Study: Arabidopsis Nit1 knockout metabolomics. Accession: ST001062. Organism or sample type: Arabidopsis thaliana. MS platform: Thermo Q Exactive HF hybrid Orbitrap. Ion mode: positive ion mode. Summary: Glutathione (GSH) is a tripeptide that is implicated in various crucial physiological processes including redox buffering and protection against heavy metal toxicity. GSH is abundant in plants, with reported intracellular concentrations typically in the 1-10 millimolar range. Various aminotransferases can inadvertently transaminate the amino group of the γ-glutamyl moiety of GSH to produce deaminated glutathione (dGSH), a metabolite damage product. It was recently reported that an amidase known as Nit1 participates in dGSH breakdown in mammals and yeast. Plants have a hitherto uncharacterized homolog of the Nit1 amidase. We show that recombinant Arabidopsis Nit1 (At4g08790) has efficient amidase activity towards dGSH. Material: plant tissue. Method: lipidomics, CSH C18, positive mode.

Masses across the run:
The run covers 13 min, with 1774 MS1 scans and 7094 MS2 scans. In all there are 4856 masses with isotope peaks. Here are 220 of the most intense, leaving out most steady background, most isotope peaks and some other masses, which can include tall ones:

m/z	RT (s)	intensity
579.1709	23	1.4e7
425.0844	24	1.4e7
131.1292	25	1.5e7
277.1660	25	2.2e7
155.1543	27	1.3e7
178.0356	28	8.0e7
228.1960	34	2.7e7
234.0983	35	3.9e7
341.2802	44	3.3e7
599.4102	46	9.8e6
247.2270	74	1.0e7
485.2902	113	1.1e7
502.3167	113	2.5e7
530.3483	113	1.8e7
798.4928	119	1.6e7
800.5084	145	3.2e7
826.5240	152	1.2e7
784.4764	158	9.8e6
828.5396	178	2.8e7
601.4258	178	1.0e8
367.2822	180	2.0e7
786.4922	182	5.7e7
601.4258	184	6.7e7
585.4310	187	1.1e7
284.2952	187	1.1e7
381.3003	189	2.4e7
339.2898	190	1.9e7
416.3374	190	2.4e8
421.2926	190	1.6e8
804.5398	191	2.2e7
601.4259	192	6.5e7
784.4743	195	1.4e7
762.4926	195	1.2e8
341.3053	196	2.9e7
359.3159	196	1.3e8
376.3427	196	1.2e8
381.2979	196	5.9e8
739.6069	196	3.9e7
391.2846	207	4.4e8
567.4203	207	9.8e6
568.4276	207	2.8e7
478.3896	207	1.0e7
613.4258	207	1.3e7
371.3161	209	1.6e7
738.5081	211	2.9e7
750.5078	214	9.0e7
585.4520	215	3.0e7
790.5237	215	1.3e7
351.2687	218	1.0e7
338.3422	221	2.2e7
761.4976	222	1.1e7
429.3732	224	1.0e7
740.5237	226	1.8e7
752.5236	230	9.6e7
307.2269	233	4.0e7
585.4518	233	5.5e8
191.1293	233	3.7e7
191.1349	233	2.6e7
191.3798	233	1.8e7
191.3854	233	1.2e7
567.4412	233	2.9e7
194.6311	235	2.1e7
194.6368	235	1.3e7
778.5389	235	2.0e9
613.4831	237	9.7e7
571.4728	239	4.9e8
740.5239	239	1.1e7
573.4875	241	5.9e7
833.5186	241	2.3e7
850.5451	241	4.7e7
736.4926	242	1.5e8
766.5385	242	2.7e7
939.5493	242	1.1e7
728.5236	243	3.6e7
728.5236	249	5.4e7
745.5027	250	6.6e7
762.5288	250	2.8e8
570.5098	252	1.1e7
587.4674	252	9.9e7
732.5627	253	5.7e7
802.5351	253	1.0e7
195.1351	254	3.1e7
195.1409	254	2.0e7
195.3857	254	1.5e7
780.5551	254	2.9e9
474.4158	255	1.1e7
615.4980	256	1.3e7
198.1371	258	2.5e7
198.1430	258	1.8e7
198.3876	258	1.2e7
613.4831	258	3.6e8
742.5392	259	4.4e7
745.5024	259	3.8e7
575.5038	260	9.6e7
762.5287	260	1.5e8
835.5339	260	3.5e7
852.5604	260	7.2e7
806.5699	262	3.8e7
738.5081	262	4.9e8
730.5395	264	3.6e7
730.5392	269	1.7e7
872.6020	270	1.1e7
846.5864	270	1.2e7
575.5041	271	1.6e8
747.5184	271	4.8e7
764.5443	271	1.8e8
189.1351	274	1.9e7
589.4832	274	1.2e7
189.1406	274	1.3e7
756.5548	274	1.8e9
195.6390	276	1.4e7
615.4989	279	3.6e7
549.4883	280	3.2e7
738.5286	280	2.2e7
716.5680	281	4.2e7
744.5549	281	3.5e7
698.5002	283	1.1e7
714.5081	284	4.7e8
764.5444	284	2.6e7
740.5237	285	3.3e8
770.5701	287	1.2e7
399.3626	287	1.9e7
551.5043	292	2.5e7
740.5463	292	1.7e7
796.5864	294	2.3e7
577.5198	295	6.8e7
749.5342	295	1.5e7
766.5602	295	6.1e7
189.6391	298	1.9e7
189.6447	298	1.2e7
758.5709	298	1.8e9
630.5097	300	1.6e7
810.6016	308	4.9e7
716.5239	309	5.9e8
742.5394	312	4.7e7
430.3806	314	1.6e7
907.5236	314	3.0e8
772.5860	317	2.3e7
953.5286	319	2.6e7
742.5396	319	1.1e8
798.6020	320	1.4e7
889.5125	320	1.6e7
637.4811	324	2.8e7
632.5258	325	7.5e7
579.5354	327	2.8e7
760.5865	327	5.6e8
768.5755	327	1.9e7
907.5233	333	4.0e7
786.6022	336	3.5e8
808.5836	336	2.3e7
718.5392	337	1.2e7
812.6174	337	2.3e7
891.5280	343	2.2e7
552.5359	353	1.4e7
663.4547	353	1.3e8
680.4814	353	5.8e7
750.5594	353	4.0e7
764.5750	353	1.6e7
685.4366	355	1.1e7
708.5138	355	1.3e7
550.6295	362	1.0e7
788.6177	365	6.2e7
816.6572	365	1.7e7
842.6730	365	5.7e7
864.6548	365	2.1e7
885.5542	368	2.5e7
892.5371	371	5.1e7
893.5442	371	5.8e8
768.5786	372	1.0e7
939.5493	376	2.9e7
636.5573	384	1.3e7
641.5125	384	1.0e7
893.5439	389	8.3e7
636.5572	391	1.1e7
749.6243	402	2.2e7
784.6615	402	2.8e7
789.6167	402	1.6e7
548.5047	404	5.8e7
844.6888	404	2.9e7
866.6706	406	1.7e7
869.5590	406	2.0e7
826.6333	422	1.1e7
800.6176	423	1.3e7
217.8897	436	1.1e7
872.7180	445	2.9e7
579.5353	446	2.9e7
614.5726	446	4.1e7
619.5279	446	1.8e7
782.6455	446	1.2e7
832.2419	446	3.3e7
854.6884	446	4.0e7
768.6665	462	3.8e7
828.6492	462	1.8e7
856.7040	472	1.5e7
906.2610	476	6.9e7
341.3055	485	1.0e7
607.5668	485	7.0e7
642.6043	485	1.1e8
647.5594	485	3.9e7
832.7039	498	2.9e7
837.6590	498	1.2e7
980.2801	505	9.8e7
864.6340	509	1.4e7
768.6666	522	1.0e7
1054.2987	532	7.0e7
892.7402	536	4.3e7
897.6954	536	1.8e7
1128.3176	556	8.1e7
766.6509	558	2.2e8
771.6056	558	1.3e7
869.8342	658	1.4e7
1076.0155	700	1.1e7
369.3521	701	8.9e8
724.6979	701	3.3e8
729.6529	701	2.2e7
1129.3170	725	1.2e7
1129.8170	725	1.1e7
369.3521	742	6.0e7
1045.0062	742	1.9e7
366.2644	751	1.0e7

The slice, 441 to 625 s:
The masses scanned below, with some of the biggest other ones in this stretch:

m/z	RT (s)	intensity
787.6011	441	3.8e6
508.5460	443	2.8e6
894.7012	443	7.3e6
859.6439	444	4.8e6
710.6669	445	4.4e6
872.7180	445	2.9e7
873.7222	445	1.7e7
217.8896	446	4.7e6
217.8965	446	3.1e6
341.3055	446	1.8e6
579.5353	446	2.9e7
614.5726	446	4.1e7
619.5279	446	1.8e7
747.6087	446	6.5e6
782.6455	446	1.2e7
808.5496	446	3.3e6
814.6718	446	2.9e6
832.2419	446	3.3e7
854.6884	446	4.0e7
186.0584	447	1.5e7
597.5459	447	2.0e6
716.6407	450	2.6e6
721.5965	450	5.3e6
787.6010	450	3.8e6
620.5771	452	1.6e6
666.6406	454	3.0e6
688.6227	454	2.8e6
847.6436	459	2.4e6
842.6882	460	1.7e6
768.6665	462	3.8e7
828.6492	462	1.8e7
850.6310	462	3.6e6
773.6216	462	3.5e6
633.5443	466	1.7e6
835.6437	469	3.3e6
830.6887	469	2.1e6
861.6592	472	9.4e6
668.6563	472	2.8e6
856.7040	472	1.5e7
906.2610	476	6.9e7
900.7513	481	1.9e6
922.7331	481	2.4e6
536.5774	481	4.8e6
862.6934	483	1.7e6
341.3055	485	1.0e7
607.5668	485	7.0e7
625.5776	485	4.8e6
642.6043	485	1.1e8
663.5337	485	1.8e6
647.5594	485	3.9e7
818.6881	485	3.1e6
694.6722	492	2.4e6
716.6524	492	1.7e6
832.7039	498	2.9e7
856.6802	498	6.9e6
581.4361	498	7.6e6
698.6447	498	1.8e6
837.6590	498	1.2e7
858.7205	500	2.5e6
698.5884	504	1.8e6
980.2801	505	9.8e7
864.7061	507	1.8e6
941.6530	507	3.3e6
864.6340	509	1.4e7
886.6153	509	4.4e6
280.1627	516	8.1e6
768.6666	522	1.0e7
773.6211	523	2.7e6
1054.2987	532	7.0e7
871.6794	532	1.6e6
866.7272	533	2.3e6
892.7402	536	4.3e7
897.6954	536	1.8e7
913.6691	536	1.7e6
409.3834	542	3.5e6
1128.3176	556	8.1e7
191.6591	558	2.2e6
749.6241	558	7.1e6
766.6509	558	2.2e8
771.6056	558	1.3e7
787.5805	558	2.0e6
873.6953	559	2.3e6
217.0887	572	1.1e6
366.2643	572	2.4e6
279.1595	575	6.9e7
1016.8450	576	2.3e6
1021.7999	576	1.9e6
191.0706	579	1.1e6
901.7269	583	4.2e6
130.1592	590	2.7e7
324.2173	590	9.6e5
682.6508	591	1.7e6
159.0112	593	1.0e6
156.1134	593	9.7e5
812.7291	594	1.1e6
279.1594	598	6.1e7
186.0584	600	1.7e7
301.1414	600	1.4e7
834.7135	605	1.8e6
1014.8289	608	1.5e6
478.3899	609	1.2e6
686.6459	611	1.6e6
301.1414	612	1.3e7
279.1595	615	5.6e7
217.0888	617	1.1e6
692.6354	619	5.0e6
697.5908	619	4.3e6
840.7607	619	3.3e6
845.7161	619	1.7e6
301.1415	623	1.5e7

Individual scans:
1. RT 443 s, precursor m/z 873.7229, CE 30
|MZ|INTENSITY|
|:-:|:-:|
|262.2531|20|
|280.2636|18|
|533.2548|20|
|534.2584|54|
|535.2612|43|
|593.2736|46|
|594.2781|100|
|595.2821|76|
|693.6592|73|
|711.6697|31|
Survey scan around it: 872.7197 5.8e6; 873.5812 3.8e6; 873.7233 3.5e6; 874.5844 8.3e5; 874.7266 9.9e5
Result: Losses from the precursor: C6H10O5 to 711.6697, C6H12O6 to 693.6592. The spectrum may be mixed.

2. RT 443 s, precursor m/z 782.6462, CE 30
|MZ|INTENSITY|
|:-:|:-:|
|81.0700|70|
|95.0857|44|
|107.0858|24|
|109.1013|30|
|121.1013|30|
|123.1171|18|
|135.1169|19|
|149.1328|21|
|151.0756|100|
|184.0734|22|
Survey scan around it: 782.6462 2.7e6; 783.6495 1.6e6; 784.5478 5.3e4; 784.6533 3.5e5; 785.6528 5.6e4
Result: Best ion formula, uncertain: C53H84NO3+.
Chance of each structure for C53H80O3 [M+NH4]+:
- 0.14 CC(C)=CCCC(C)=CCCC(C)=CCCC(C)=CCCC(C)=CCCC(C)=CCCC(C)=CCCC(C)=CC(O)CC(C)=CCC1=CC(=O)C(C)=C(C)C1=O
- 0.86 other
Peak formulas, by exact mass:
- 81.0700 = C6H9+
- 95.0857 = C7H11+
- 107.0858 = C8H11+
- 109.1013 = C8H13+
- 121.1013 = C9H13+
- 123.1171 = C9H15+
- 135.1169 = C10H15+
- 149.1328 = C11H17+
- 151.0756 = C9H11O2+

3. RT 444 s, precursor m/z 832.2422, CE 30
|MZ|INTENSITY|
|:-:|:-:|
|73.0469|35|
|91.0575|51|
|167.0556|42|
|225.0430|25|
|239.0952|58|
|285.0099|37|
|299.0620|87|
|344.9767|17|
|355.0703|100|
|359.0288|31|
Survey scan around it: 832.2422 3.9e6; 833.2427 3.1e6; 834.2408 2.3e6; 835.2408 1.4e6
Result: Reads as siloxane background ion.

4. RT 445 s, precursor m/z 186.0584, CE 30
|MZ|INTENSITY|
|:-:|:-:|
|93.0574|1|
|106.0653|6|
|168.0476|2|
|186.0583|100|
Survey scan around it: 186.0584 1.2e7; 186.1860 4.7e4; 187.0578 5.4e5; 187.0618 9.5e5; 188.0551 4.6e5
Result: Best ion formula, uncertain: C8H12NO2S+. This spectrum alone may not be enough to confirm it.
Peak formulas, by exact mass:
- 93.0574 = C6H7N+•
- 106.0653 = C7H8N+
- 168.0476 = C8H10NOS+
- 186.0583 = C8H12NO2S+ precursor

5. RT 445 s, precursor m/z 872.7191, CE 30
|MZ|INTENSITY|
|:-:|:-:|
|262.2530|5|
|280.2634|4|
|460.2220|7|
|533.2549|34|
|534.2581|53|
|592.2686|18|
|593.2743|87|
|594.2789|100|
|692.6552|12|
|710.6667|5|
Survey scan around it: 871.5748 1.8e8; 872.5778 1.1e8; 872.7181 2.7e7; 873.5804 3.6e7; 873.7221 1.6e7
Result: Best ion formula, uncertain: C50H98NO10+. Another ion of the same compound would help confirm this. Much of the strong signal is not assigned to this ion. The spectrum may be mixed.

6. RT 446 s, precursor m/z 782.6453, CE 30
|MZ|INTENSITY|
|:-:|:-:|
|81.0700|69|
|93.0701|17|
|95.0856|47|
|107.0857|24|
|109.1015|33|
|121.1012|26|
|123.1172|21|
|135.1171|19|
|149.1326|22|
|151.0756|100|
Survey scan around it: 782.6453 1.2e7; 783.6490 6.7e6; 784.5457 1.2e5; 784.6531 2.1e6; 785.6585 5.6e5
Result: Best ion formula, uncertain: C53H84NO3+.
Chance of each structure for C53H80O3 [M+NH4]+:
- 0.14 CC(C)=CCCC(C)=CCCC(C)=CCCC(C)=CCCC(C)=CCCC(C)=CCCC(C)=CCCC(C)=CC(O)CC(C)=CCC1=CC(=O)C(C)=C(C)C1=O
- 0.86 other
Peak formulas, by exact mass:
- 81.0700 = C6H9+
- 93.0701 = C7H9+
- 95.0856 = C7H11+
- 107.0857 = C8H11+
- 109.1015 = C8H13+
- 121.1012 = C9H13+
- 123.1172 = C9H15+
- 135.1171 = C10H15+
- 149.1326 = C11H17+
- 151.0756 = C9H11O2+

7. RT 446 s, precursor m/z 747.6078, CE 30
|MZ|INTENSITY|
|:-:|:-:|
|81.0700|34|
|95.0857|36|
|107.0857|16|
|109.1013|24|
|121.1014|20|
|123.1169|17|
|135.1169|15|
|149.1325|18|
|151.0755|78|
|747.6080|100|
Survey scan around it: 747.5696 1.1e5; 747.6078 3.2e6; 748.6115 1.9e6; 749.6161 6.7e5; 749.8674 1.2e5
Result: Ranked ion formulas (unconfirmed): C53H79O2+ 0.82. Top candidate: [M+H]+ of C53H78O2. Under C53H79O2+: fragment formulas: 151.0755 C9H11O2+, 149.1325 C11H17+, 135.1169 C10H15+, 123.1169 C9H15+, 121.1014 C9H13+, 109.1013 C8H13+, 107.0857 C8H11+, 95.0857 C7H11+, 81.0700 C6H9+.

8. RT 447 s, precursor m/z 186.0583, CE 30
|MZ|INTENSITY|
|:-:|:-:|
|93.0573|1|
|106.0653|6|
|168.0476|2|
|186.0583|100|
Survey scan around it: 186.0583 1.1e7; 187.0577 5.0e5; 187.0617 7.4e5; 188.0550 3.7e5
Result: Best ion formula, uncertain: C8H12NO2S+. This spectrum alone may not be enough to confirm it.
Peak formulas, by exact mass:
- 93.0573 = C6H7N+•
- 106.0653 = C7H8N+
- 168.0476 = C8H10NOS+
- 186.0583 = C8H12NO2S+ precursor

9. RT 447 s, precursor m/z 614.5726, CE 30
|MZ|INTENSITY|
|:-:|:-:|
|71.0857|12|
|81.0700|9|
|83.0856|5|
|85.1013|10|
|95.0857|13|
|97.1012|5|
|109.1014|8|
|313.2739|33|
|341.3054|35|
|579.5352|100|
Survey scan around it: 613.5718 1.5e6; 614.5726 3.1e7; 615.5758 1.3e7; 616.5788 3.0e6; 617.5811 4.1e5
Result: Fragments are those of a diacylglycerol. Mass fits DG 16:0_18:0, C37H72O5, as [M+NH4]+. Branching and the place of the chain on the backbone are not determined.
Peak formulas, by exact mass:
- 71.0857 = C5H11+
- 81.0700 = C6H9+
- 83.0856 = C6H11+
- 85.1013 = C6H13+
- 95.0857 = C7H11+
- 97.1012 = C7H13+
- 109.1014 = C8H13+
- 313.2739 = C19H37O3+
- 341.3054 = C21H41O3+
- 579.5352 = C37H71O4+

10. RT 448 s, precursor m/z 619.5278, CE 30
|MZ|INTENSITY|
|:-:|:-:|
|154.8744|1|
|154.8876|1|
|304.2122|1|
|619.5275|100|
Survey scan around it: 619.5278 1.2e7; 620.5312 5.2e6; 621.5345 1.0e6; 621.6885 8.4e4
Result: Comes out with scan 9, and the two masses fit one molecule, C37H72O5, as [M+NH4]+ there and [M+Na]+ here. That would make the ion C37H72NaO5+.

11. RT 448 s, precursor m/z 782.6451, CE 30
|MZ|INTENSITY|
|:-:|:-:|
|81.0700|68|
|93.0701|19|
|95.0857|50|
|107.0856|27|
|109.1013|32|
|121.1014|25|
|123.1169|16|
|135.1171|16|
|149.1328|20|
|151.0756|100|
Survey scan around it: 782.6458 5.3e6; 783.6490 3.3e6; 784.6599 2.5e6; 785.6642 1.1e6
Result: Best ion formula, uncertain: C53H84NO3+.
Chance of each structure for C53H80O3 [M+NH4]+:
- 0.14 CC(C)=CCCC(C)=CCCC(C)=CCCC(C)=CCCC(C)=CCCC(C)=CCCC(C)=CCCC(C)=CC(O)CC(C)=CCC1=CC(=O)C(C)=C(C)C1=O
- 0.86 other
Peak formulas, by exact mass:
- 81.0700 = C6H9+
- 93.0701 = C7H9+
- 95.0857 = C7H11+
- 107.0856 = C8H11+
- 109.1013 = C8H13+
- 121.1014 = C9H13+
- 123.1169 = C9H15+
- 135.1171 = C10H15+
- 149.1328 = C11H17+
- 151.0756 = C9H11O2+

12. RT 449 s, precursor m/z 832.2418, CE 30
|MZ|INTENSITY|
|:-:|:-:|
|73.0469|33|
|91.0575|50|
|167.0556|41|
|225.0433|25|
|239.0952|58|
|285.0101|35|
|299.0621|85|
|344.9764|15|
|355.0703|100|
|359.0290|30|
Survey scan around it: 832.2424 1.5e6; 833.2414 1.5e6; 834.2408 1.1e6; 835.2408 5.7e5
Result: Reads as siloxane background ion.

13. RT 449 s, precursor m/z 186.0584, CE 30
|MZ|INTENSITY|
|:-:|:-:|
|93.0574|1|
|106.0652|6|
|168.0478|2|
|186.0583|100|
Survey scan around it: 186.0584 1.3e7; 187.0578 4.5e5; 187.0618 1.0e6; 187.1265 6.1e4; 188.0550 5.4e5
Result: Best ion formula, uncertain: C8H12NO2S+. This spectrum alone may not be enough to confirm it.
Peak formulas, by exact mass:
- 93.0574 = C6H7N+•
- 106.0652 = C7H8N+
- 168.0478 = C8H10NOS+
- 186.0583 = C8H12NO2S+ precursor

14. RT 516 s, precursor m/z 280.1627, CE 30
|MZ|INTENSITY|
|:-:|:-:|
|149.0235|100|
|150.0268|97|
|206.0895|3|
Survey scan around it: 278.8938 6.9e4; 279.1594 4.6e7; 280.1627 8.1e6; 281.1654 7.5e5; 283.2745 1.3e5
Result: Tentatively Dibutyl phthalate, CCCCOC(=O)c1ccccc1C(=O)OCCCC or a related isomer (C16H22O4, [M+H]+). Likely class: Benzene and substituted derivatives. The selected precursor is its M+1 isotope peak.

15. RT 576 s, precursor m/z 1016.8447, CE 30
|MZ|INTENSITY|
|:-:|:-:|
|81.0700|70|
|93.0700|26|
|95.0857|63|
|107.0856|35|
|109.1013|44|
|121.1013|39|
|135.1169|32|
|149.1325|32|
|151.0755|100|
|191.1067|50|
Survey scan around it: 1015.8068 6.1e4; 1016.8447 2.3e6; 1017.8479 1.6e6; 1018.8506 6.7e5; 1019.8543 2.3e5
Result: By mass alone: 151.0755 C9H11O2+, 149.1325 C11H17+, 135.1169 C10H15+, 121.1013 C9H13+, 109.1013 C8H13+, 107.0856 C8H11+, 95.0857 C7H11+, 93.0700 C7H9+, 81.0700 C6H9+.

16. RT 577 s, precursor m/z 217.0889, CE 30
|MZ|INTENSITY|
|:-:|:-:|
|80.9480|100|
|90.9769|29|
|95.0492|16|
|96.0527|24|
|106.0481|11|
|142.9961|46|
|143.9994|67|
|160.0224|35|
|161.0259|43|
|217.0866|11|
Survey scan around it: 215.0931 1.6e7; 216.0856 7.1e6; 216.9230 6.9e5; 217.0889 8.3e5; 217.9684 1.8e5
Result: Losses from the precursor: C4H8 to 161.0259. By mass alone: 95.0492 C6H7O+.

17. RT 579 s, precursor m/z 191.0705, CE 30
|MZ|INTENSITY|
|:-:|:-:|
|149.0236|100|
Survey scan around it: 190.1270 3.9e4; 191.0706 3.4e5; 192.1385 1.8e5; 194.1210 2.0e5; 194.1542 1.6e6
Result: The ion is C11H11O3+.
Chance of each structure for C11H12O4 [M+H-H2O]+:
- 0.40 2-propoxycarbonylbenzoic acid, CCCOC(=O)c1ccccc1C(=O)O
- 0.60 other
Peak formulas, by exact mass:
- 149.0236 = C8H5O3+

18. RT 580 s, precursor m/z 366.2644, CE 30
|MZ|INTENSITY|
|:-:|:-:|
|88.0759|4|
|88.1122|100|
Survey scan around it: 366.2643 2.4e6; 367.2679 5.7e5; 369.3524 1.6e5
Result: Best ion formula, uncertain: C21H36NO4+.
Peak formulas, by exact mass:
- 88.1122 = C5H14N+

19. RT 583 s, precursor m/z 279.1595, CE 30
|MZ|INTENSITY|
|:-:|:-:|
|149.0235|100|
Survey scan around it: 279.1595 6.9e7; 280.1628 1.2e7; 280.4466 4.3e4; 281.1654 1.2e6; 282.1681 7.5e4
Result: Tentatively Dibutyl phthalate, CCCCOC(=O)c1ccccc1C(=O)OCCCC or a related isomer (C16H22O4, [M+H]+). Likely class: Benzene and substituted derivatives.
Chance of each structure for C16H22O4 [M+H]+:
- 0.48 Dibutyl phthalate, CCCCOC(=O)c1ccccc1C(=O)OCCCC
- 0.07 Diisobutyl phthalate, CC(C)COC(=O)c1ccccc1C(=O)OCC(C)C
- 0.05 Octyl hydrogen phthalate, CCCCCCCCOC(=O)c1ccccc1C(=O)O
- 0.40 other
Peak formulas, by exact mass:
- 149.0235 = C8H5O3+

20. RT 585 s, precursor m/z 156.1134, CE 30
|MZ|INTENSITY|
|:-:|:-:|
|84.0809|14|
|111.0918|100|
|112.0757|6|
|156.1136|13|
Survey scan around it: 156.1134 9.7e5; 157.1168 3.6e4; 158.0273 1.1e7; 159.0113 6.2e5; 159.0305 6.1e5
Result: Ion C7H14N3O+, likely [M+H]+ of C7H13N3O; structure open. Likely class: Carboxylic acids and derivatives.
Peak formulas, by exact mass:
- 84.0809 = C5H10N+
- 111.0918 = C6H11N2+
- 112.0757 = C6H10NO+
- 156.1136 = C7H14N3O+ precursor

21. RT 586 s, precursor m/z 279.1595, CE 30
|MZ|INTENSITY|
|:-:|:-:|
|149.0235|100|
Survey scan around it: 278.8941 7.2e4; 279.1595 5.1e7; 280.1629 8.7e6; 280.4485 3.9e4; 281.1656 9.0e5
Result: Tentatively Dibutyl phthalate, CCCCOC(=O)c1ccccc1C(=O)OCCCC or a related isomer (C16H22O4, [M+H]+). Likely class: Benzene and substituted derivatives. This scan alone may not settle the call.
Chance of each structure for C16H22O4 [M+H]+:
- 0.43 Dibutyl phthalate, CCCCOC(=O)c1ccccc1C(=O)OCCCC
- 0.06 Diisobutyl phthalate, CC(C)COC(=O)c1ccccc1C(=O)OCC(C)C
- 0.05 Octyl hydrogen phthalate, CCCCCCCCOC(=O)c1ccccc1C(=O)O
- 0.04 MEHP, CCCCC(CC)COC(=O)c1ccccc1C(=O)O
- 0.42 other
Peak formulas, by exact mass:
- 149.0235 = C8H5O3+

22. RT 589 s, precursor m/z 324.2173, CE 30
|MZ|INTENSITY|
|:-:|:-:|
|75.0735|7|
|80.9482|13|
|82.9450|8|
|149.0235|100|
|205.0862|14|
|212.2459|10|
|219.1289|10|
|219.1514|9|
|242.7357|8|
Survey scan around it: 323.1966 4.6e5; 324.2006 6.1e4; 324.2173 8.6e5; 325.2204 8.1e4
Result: The ion is C18H30NO4+. Likely class: Benzene and substituted derivatives. This scan alone may not settle the call.
Peak formulas, by exact mass:
- 149.0235 = C8H5O3+

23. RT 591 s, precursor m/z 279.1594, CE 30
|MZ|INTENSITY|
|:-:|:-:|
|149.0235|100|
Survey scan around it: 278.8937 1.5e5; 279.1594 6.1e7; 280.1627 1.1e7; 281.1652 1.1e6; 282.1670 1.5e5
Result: Tentatively Dibutyl phthalate, CCCCOC(=O)c1ccccc1C(=O)OCCCC or a related isomer (C16H22O4, [M+H]+). Likely class: Benzene and substituted derivatives.
Chance of each structure for C16H22O4 [M+H]+:
- 0.48 Dibutyl phthalate, CCCCOC(=O)c1ccccc1C(=O)OCCCC
- 0.07 Diisobutyl phthalate, CC(C)COC(=O)c1ccccc1C(=O)OCC(C)C
- 0.05 Octyl hydrogen phthalate, CCCCCCCCOC(=O)c1ccccc1C(=O)O
- 0.40 other
Peak formulas, by exact mass:
- 149.0235 = C8H5O3+

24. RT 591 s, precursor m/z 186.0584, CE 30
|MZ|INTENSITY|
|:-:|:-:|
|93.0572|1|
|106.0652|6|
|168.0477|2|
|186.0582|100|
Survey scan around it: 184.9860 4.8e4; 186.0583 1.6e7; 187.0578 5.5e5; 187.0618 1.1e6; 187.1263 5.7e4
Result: Best ion formula, uncertain: C8H12NO2S+. This spectrum alone may not be enough to confirm it.
Peak formulas, by exact mass:
- 93.0572 = C6H7N+•
- 106.0652 = C7H8N+
- 168.0477 = C8H10NOS+
- 186.0582 = C8H12NO2S+ precursor

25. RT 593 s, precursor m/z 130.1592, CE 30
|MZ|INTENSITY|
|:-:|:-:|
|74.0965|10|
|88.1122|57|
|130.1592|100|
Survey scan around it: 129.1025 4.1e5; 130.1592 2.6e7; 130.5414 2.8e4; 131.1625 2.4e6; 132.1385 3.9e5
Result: The ion is C8H20N+. Likely class: Organonitrogen compounds.
Peak formulas, by exact mass:
- 74.0965 = C4H12N+
- 88.1122 = C5H14N+
- 130.1592 = C8H20N+ precursor

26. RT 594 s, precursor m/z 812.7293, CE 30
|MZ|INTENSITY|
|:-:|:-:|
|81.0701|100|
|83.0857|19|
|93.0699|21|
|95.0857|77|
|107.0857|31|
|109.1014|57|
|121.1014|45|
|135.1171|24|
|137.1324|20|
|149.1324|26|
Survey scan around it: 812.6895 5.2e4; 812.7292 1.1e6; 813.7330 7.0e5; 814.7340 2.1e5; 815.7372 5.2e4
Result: Best ion formula, uncertain: C56H94NO2+.
Peak formulas, by exact mass:
- 81.0701 = C6H9+
- 83.0857 = C6H11+
- 93.0699 = C7H9+
- 95.0857 = C7H11+
- 107.0857 = C8H11+
- 109.1014 = C8H13+
- 121.1014 = C9H13+
- 135.1171 = C10H15+
- 137.1324 = C10H17+
- 149.1324 = C11H17+

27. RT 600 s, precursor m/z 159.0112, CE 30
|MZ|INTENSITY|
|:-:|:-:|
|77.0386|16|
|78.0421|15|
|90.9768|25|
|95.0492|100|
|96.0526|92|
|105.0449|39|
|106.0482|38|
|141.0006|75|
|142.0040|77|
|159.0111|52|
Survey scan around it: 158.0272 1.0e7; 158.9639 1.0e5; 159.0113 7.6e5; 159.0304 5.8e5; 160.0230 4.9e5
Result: [M+H]+ of C6H6O3S: Benzenesulfonic acid, O=S(=O)(O)c1ccccc1. Much of the strong signal is not assigned to this ion. The spectrum may be mixed.

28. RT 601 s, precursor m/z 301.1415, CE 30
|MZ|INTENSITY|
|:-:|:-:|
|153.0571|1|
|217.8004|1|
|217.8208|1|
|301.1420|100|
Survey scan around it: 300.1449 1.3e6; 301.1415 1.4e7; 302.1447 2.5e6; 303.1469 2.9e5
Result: Best ion formula, uncertain: C16H22NaO4+. This scan alone may not settle the call.

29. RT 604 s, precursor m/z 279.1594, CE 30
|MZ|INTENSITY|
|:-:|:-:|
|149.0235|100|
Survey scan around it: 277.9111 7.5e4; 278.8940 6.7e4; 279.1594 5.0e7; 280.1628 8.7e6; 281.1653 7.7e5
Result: Tentatively Dibutyl phthalate, CCCCOC(=O)c1ccccc1C(=O)OCCCC or a related isomer (C16H22O4, [M+H]+). Likely class: Benzene and substituted derivatives.
Chance of each structure for C16H22O4 [M+H]+:
- 0.48 Dibutyl phthalate, CCCCOC(=O)c1ccccc1C(=O)OCCCC
- 0.07 Diisobutyl phthalate, CC(C)COC(=O)c1ccccc1C(=O)OCC(C)C
- 0.05 Octyl hydrogen phthalate, CCCCCCCCOC(=O)c1ccccc1C(=O)O
- 0.40 other
Peak formulas, by exact mass:
- 149.0235 = C8H5O3+

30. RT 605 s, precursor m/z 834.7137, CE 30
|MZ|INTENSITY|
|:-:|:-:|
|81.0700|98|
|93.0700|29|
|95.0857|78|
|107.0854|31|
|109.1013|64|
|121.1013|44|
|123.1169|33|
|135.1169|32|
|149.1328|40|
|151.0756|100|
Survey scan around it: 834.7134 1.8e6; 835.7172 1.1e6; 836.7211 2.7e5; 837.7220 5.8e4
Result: By mass alone: 151.0756 C9H11O2+, 149.1328 C11H17+, 135.1169 C10H15+, 123.1169 C9H15+, 121.1013 C9H13+, 109.1013 C8H13+, 107.0854 C8H11+, 95.0857 C7H11+, 93.0700 C7H9+, 81.0700 C6H9+.

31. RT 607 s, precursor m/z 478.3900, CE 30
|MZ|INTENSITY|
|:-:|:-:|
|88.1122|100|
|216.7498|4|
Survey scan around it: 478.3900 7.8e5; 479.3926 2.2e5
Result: Best ion formula, uncertain: C29H52NO4+.
Peak formulas, by exact mass:
- 88.1122 = C5H14N+

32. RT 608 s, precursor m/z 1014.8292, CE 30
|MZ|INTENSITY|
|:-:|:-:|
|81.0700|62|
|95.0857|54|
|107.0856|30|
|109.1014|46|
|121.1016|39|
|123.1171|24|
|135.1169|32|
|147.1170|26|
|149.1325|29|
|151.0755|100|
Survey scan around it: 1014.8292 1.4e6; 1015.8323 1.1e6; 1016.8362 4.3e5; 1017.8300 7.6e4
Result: By mass alone: 151.0755 C9H11O2+, 149.1325 C11H17+, 147.1170 C11H15+, 135.1169 C10H15+, 123.1171 C9H15+, 121.1016 C9H13+, 109.1014 C8H13+, 107.0856 C8H11+, 95.0857 C7H11+, 81.0700 C6H9+.

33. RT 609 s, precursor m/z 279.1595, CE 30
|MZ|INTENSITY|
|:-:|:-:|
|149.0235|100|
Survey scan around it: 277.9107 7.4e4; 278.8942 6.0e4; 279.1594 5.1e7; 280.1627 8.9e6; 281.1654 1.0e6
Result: Tentatively Dibutyl phthalate, CCCCOC(=O)c1ccccc1C(=O)OCCCC or a related isomer (C16H22O4, [M+H]+). Likely class: Benzene and substituted derivatives.
Chance of each structure for C16H22O4 [M+H]+:
- 0.47 Dibutyl phthalate, CCCCOC(=O)c1ccccc1C(=O)OCCCC
- 0.07 Diisobutyl phthalate, CC(C)COC(=O)c1ccccc1C(=O)OCC(C)C
- 0.05 Octyl hydrogen phthalate, CCCCCCCCOC(=O)c1ccccc1C(=O)O
- 0.41 other
Peak formulas, by exact mass:
- 149.0235 = C8H5O3+

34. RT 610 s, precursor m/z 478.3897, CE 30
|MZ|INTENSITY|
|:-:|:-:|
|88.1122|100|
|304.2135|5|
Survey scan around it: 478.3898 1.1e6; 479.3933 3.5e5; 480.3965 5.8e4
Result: The ion is C29H52NO4+. Likely class: Steroids and steroid derivatives.
Peak formulas, by exact mass:
- 88.1122 = C5H14N+

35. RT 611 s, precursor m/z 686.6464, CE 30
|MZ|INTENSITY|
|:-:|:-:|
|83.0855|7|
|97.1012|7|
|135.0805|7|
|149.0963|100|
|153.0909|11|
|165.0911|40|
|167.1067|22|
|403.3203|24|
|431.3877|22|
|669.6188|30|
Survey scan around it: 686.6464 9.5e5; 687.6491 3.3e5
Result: Tentatively CCCCCCCCCCCCCCCC(=O)Oc1c(C)c(C)c2c(c1C)CCC(C)(CCCC(C)CCCC(C)CCCC(C)C)O2 or a related isomer (C45H80O3, [M+NH4]+). Likely class: Prenol lipids.
Peak formulas, by exact mass:
- 83.0855 = C6H11+
- 97.1012 = C7H13+
- 135.0805 = C9H11O+
- 149.0963 = C10H13O+
- 153.0909 = C9H13O2+
- 165.0911 = C10H13O2+
- 167.1067 = C10H15O2+
- 403.3203 = C26H43O3+
- 431.3877 = C29H51O2+
- 669.6188 = C45H81O3+

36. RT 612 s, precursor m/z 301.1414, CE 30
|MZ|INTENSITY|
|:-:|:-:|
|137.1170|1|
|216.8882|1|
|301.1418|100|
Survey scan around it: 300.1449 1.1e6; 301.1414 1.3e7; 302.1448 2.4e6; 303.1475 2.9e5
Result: Best ion formula, uncertain: C16H22NaO4+. This scan alone may not settle the call.

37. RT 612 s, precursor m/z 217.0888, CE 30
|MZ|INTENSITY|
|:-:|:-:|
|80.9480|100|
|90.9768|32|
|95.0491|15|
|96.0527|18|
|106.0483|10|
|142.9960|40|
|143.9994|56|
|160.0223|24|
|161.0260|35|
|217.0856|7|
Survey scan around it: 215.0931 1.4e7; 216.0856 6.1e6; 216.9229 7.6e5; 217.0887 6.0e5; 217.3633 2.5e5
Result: Losses from the precursor: C4H8 to 161.0260. By mass alone: 95.0491 C6H7O+. The spectrum may be mixed.

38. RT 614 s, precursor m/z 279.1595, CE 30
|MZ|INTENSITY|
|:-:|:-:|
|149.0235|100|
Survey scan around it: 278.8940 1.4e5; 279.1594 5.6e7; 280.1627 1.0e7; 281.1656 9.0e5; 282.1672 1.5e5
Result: Tentatively Dibutyl phthalate, CCCCOC(=O)c1ccccc1C(=O)OCCCC or a related isomer (C16H22O4, [M+H]+). Likely class: Benzene and substituted derivatives.
Chance of each structure for C16H22O4 [M+H]+:
- 0.48 Dibutyl phthalate, CCCCOC(=O)c1ccccc1C(=O)OCCCC
- 0.07 Diisobutyl phthalate, CC(C)COC(=O)c1ccccc1C(=O)OCC(C)C
- 0.05 Octyl hydrogen phthalate, CCCCCCCCOC(=O)c1ccccc1C(=O)O
- 0.40 other
Peak formulas, by exact mass:
- 149.0235 = C8H5O3+

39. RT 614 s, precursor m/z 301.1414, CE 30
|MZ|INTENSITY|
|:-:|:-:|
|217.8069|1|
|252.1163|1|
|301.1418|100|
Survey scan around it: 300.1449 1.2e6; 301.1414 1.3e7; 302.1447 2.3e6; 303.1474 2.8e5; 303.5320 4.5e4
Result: Best ion formula, uncertain: C16H22NaO4+. This scan alone may not settle the call.

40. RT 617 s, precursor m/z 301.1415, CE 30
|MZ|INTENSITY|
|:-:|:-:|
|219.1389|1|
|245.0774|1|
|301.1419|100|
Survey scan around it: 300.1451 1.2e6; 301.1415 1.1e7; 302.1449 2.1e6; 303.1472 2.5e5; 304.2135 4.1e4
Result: Tentatively Dibutyl phthalate, CCCCOC(=O)c1ccccc1C(=O)OCCCC or a related isomer (C16H22O4, [M+Na]+). This scan alone may not settle the call.
Peak formulas, by exact mass:
- 219.1389 = C14H19O2+
- 301.1419 = C16H22NaO4+ precursor

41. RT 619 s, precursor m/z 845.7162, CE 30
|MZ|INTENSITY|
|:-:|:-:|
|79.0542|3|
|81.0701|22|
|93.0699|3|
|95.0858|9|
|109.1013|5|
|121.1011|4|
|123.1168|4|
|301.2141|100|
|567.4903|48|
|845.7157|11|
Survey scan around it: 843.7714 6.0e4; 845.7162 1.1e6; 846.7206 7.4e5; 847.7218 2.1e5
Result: Best ion formula, uncertain: C58H94NaO2+. Another ion of the same compound would help confirm this.
Peak formulas, by exact mass:
- 81.0701 = C6H9+
- 95.0858 = C7H11+
- 109.1013 = C8H13+
- 301.2141 = C18H30NaO2+
- 845.7157 = C58H94NaO2+ precursor

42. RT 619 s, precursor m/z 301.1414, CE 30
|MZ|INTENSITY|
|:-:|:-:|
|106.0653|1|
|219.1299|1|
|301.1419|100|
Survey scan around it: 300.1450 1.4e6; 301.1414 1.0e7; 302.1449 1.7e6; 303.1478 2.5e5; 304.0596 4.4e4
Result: The ion is C16H22NaO4+. This scan alone may not settle the call.

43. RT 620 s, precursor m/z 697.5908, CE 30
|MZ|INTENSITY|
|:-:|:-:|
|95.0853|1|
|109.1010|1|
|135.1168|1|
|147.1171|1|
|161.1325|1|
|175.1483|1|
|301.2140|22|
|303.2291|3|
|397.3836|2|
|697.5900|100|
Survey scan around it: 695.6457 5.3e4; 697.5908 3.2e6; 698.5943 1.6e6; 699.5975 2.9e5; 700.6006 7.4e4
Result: Ion C47H78NaO2+, likely [M+Na]+ of C47H78O2; structure open. Likely class: Steroids and steroid derivatives.
Peak formulas, by exact mass:
- 95.0853 = C7H11+
- 135.1168 = C10H15+
- 147.1171 = C11H15+
- 161.1325 = C12H17+
- 175.1483 = C13H19+
- 301.2140 = C18H30NaO2+
- 303.2291 = C18H32NaO2+
- 397.3836 = C29H49+
- 697.5900 = C47H78NaO2+ precursor

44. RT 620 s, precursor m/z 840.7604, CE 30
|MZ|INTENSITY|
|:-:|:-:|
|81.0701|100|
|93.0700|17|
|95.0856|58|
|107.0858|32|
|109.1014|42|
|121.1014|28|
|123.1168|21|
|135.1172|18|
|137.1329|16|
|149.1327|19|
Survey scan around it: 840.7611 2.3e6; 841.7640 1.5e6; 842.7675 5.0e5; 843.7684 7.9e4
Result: Ion C58H98NO2+, likely [M+NH4]+ of C58H94O2; structure open.
Peak formulas, by exact mass:
- 81.0701 = C6H9+
- 93.0700 = C7H9+
- 95.0856 = C7H11+
- 107.0858 = C8H11+
- 109.1014 = C8H13+
- 121.1014 = C9H13+
- 123.1168 = C9H15+
- 135.1172 = C10H15+
- 137.1329 = C10H17+
- 149.1327 = C11H17+

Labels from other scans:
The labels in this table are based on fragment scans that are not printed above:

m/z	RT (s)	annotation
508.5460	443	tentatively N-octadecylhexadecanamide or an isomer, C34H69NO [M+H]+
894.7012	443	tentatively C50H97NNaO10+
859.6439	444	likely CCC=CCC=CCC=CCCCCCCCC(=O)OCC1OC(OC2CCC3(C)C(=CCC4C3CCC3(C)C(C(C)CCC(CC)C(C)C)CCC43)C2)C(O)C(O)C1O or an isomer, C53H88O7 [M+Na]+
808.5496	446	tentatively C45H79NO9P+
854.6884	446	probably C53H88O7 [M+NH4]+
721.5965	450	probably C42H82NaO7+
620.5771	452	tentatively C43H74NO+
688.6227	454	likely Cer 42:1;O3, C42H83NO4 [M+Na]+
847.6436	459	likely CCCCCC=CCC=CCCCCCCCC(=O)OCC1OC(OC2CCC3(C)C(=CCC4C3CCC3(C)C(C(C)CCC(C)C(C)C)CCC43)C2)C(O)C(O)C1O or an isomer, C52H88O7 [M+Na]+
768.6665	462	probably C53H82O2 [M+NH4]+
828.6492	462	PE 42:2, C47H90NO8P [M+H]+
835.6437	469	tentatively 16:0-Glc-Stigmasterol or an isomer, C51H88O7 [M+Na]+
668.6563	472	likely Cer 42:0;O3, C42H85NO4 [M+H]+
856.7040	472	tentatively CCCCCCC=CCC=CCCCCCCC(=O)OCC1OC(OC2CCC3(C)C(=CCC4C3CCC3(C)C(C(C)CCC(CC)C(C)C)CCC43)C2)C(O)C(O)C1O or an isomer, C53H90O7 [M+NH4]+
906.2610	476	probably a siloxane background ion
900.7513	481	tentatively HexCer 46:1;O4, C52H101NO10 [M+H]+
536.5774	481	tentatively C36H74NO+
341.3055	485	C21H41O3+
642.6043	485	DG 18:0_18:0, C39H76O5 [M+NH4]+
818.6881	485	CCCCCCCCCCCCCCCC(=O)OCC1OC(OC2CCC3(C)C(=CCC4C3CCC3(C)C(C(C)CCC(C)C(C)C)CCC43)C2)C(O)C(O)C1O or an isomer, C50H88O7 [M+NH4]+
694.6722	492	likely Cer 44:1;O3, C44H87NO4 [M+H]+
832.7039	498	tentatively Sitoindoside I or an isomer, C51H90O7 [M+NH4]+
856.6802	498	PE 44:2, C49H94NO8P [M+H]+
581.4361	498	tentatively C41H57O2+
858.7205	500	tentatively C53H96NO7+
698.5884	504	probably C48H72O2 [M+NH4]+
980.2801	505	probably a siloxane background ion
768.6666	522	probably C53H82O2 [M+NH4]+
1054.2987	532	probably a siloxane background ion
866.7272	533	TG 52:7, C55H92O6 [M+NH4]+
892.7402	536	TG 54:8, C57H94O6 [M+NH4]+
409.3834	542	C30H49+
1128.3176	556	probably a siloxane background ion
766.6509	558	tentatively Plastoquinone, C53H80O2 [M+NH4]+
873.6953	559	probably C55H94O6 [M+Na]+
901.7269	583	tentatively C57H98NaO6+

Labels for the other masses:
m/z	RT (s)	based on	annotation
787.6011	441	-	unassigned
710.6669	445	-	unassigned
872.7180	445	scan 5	tentatively C50H98NO10+ (the spectrum may be mixed)
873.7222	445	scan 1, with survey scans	probably an isotope peak of 872.7180
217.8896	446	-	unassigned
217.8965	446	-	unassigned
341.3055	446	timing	probably an in-source fragment of the molecule that gives 614.5726 (DG 16:0_18:0)
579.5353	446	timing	probably [M+H-H2O]+ of the molecule that gives 614.5726 (DG 16:0_18:0)
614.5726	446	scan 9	DG 16:0_18:0, C37H72O5 [M+NH4]+
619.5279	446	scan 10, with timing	probably [M+Na]+ of the molecule that gives 614.5726 (DG 16:0_18:0)
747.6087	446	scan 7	unassigned
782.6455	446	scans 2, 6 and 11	tentatively C53H84NO3+
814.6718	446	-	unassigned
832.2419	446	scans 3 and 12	probably a siloxane background ion
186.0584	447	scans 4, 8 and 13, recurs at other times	tentatively C8H12NO2S+ (perhaps background, or a peak's tail)
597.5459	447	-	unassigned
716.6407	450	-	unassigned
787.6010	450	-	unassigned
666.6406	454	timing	probably [M+H]+ of the molecule that gives 688.6227 (likely Cer 42:1;O3)
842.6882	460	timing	probably [M+NH4]+ of the molecule that gives 847.6436 (C52H88O7)
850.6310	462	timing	probably [M+Na]+ of the molecule that gives 828.6492 (PE 42:2)
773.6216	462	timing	probably [M+Na]+ of the molecule that gives 768.6665 (C53H82O2)
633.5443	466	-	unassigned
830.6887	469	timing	probably [M+NH4]+ of the molecule that gives 835.6437 (tentatively 16:0-Glc-Stigmasterol or an isomer)
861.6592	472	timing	probably [M+Na]+ of the molecule that gives 856.7040 (C53H90O7)
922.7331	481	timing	probably [M+Na]+ of the molecule that gives 900.7513 (tentatively HexCer 46:1;O4)
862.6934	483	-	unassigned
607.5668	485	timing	probably [M+H-H2O]+ of the molecule that gives 642.6043 (DG 18:0_18:0)
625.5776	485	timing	probably [M+H]+ of the molecule that gives 642.6043 (DG 18:0_18:0)
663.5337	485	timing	probably [M+K]+ of the molecule that gives 642.6043 (DG 18:0_18:0)
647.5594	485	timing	probably [M+Na]+ of the molecule that gives 642.6043 (DG 18:0_18:0)
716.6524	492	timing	probably [M+Na]+ of the molecule that gives 694.6722 (likely Cer 44:1;O3)
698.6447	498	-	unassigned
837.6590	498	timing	probably [M+Na]+ of the molecule that gives 832.7039 (tentatively Sitoindoside I or an isomer)
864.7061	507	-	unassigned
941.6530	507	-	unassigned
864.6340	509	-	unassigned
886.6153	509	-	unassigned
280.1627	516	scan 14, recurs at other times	perhaps an isotope peak of C16H23O4+ (perhaps background, or a peak's tail)
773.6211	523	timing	probably [M+Na]+ of the molecule that gives 768.6666 (C53H82O2)
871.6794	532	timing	probably [M+Na]+ of the molecule that gives 866.7272 (TG 52:7)
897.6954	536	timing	probably [M+Na]+ of the molecule that gives 892.7402 (TG 54:8)
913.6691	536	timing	probably [M+K]+ of the molecule that gives 892.7402 (TG 54:8)
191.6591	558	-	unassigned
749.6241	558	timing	probably [M+H]+ of the molecule that gives 766.6509 (tentatively Plastoquinone)
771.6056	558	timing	probably [M+Na]+ of the molecule that gives 766.6509 (tentatively Plastoquinone)
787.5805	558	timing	probably [M+K]+ of the molecule that gives 766.6509 (tentatively Plastoquinone)
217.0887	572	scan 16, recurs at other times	unassigned (perhaps background, or a peak's tail)
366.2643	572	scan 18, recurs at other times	tentatively C21H36NO4+ (perhaps background, or a peak's tail)
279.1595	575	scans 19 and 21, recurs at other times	tentatively Dibutyl phthalate or an isomer, C16H22O4 [M+H]+, usually a lab contaminant (perhaps background, or a peak's tail)
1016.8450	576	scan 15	unassigned
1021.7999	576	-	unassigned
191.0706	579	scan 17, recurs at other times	C11H11O3+ (perhaps background, or a peak's tail)
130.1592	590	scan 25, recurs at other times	C8H20N+ (perhaps background, or a peak's tail)
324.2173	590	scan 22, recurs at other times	probably C18H30NO4+ (perhaps background, or a peak's tail)
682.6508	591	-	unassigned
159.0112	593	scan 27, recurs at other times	likely Benzenesulfonic acid, C6H6O3S [M+H]+ (the spectrum may be mixed), usually a lab contaminant (perhaps background, or a peak's tail)
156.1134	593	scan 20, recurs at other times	probably C7H13N3O [M+H]+ (perhaps background, or a peak's tail)
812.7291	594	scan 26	tentatively C56H94NO2+
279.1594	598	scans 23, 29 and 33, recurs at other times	tentatively Dibutyl phthalate or an isomer, C16H22O4 [M+H]+, usually a lab contaminant (perhaps background, or a peak's tail)
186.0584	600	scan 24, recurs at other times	tentatively C8H12NO2S+ (perhaps background, or a peak's tail)
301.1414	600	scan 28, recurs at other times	tentatively C16H22NaO4+ (perhaps background, or a peak's tail)
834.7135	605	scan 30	unassigned
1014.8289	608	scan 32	unassigned
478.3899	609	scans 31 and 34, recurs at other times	tentatively C29H52NO4+ (perhaps background, or a peak's tail)
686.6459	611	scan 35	tentatively CCCCCCCCCCCCCCCC(=O)Oc1c(C)c(C)c2c(c1C)CCC(C)(CCCC(C)CCCC(C)CCCC(C)C)O2 or an isomer, C45H80O3 [M+NH4]+
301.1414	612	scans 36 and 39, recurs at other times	tentatively C16H22NaO4+ (perhaps background, or a peak's tail)
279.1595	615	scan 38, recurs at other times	tentatively Dibutyl phthalate or an isomer, C16H22O4 [M+H]+, usually a lab contaminant (perhaps background, or a peak's tail)
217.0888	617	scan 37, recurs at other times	unassigned (perhaps background, or a peak's tail)
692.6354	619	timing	probably [M+NH4]+ of the molecule that gives 697.5908 (C47H78O2)
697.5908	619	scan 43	probably C47H78O2 [M+Na]+
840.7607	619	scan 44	probably C58H94O2 [M+NH4]+
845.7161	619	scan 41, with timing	probably [M+Na]+ of the molecule that gives 840.7607 (C58H94O2)
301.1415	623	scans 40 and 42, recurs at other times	tentatively Dibutyl phthalate or an isomer, C16H22O4 [M+Na]+, usually a lab contaminant (perhaps background, or a peak's tail)

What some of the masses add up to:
- At 446 s, 4 masses probably come from one molecule, DG 16:0_18:0 (C37H72O5): 614.5726 [M+NH4]+, 619.5279 [M+Na]+, 579.5353 [M+H-H2O]+ and 341.3055 fragment.
- At 454 s, 2 masses probably come from one molecule, likely Cer 42:1;O3 (C42H83NO4): 688.6227 [M+Na]+ and 666.6406 [M+H]+.
- At 459 s, 2 masses probably come from one molecule, likely CCCCCC=CCC=CCCCCCCCC(=O)OCC1OC(OC2CCC3(C)C(=CCC4C3CCC3(C)C(C(C)CCC(C)C(C)C)CCC43)C2)C(O)C(O)C1O or an isomer (C52H88O7): 847.6436 [M+Na]+ and 842.6882 [M+NH4]+.
- At 462 s, 2 masses probably come from one molecule, PE 42:2 (C47H90NO8P): 828.6492 [M+H]+ and 850.6310 [M+Na]+.
- At 462 s, 2 masses probably come from one molecule, C53H82O2: 768.6665 [M+NH4]+ and 773.6216 [M+Na]+.
- At 469 s, 2 masses probably come from one molecule, tentatively 16:0-Glc-Stigmasterol or an isomer (C51H88O7): 835.6437 [M+Na]+ and 830.6887 [M+NH4]+.
- At 472 s, 2 masses probably come from one molecule, tentatively CCCCCCC=CCC=CCCCCCCC(=O)OCC1OC(OC2CCC3(C)C(=CCC4C3CCC3(C)C(C(C)CCC(CC)C(C)C)CCC43)C2)C(O)C(O)C1O or an isomer (C53H90O7): 856.7040 [M+NH4]+ and 861.6592 [M+Na]+.
- At 481 s, 2 masses probably come from one molecule, tentatively HexCer 46:1;O4 (C52H101NO10): 900.7513 [M+H]+ and 922.7331 [M+Na]+.
- At 485 s, 5 masses probably come from one molecule, DG 18:0_18:0 (C39H76O5): 642.6043 [M+NH4]+, 625.5776 [M+H]+, 647.5594 [M+Na]+, 663.5337 [M+K]+ and 607.5668 [M+H-H2O]+.
- At 492 s, 2 masses probably come from one molecule, likely Cer 44:1;O3 (C44H87NO4): 694.6722 [M+H]+ and 716.6524 [M+Na]+.
- At 498 s, 2 masses probably come from one molecule, tentatively Sitoindoside I or an isomer (C51H90O7): 832.7039 [M+NH4]+ and 837.6590 [M+Na]+.
- At 522 s, 2 masses probably come from one molecule, C53H82O2: 768.6666 [M+NH4]+ and 773.6211 [M+Na]+.
- At 533 s, 2 masses probably come from one molecule, TG 52:7 (C55H92O6): 866.7272 [M+NH4]+ and 871.6794 [M+Na]+.
- At 536 s, 3 masses probably come from one molecule, TG 54:8 (C57H94O6): 892.7402 [M+NH4]+, 897.6954 [M+Na]+ and 913.6691 [M+K]+.
- At 558 s, 4 masses probably come from one molecule, tentatively Plastoquinone (C53H80O2): 766.6509 [M+NH4]+, 749.6241 [M+H]+, 771.6056 [M+Na]+ and 787.5805 [M+K]+.
- At 619 s, 2 masses probably come from one molecule, C47H78O2: 697.5908 [M+Na]+ and 692.6354 [M+NH4]+.
- At 619 s, 2 masses probably come from one molecule, C58H94O2: 840.7607 [M+NH4]+ and 845.7161 [M+Na]+.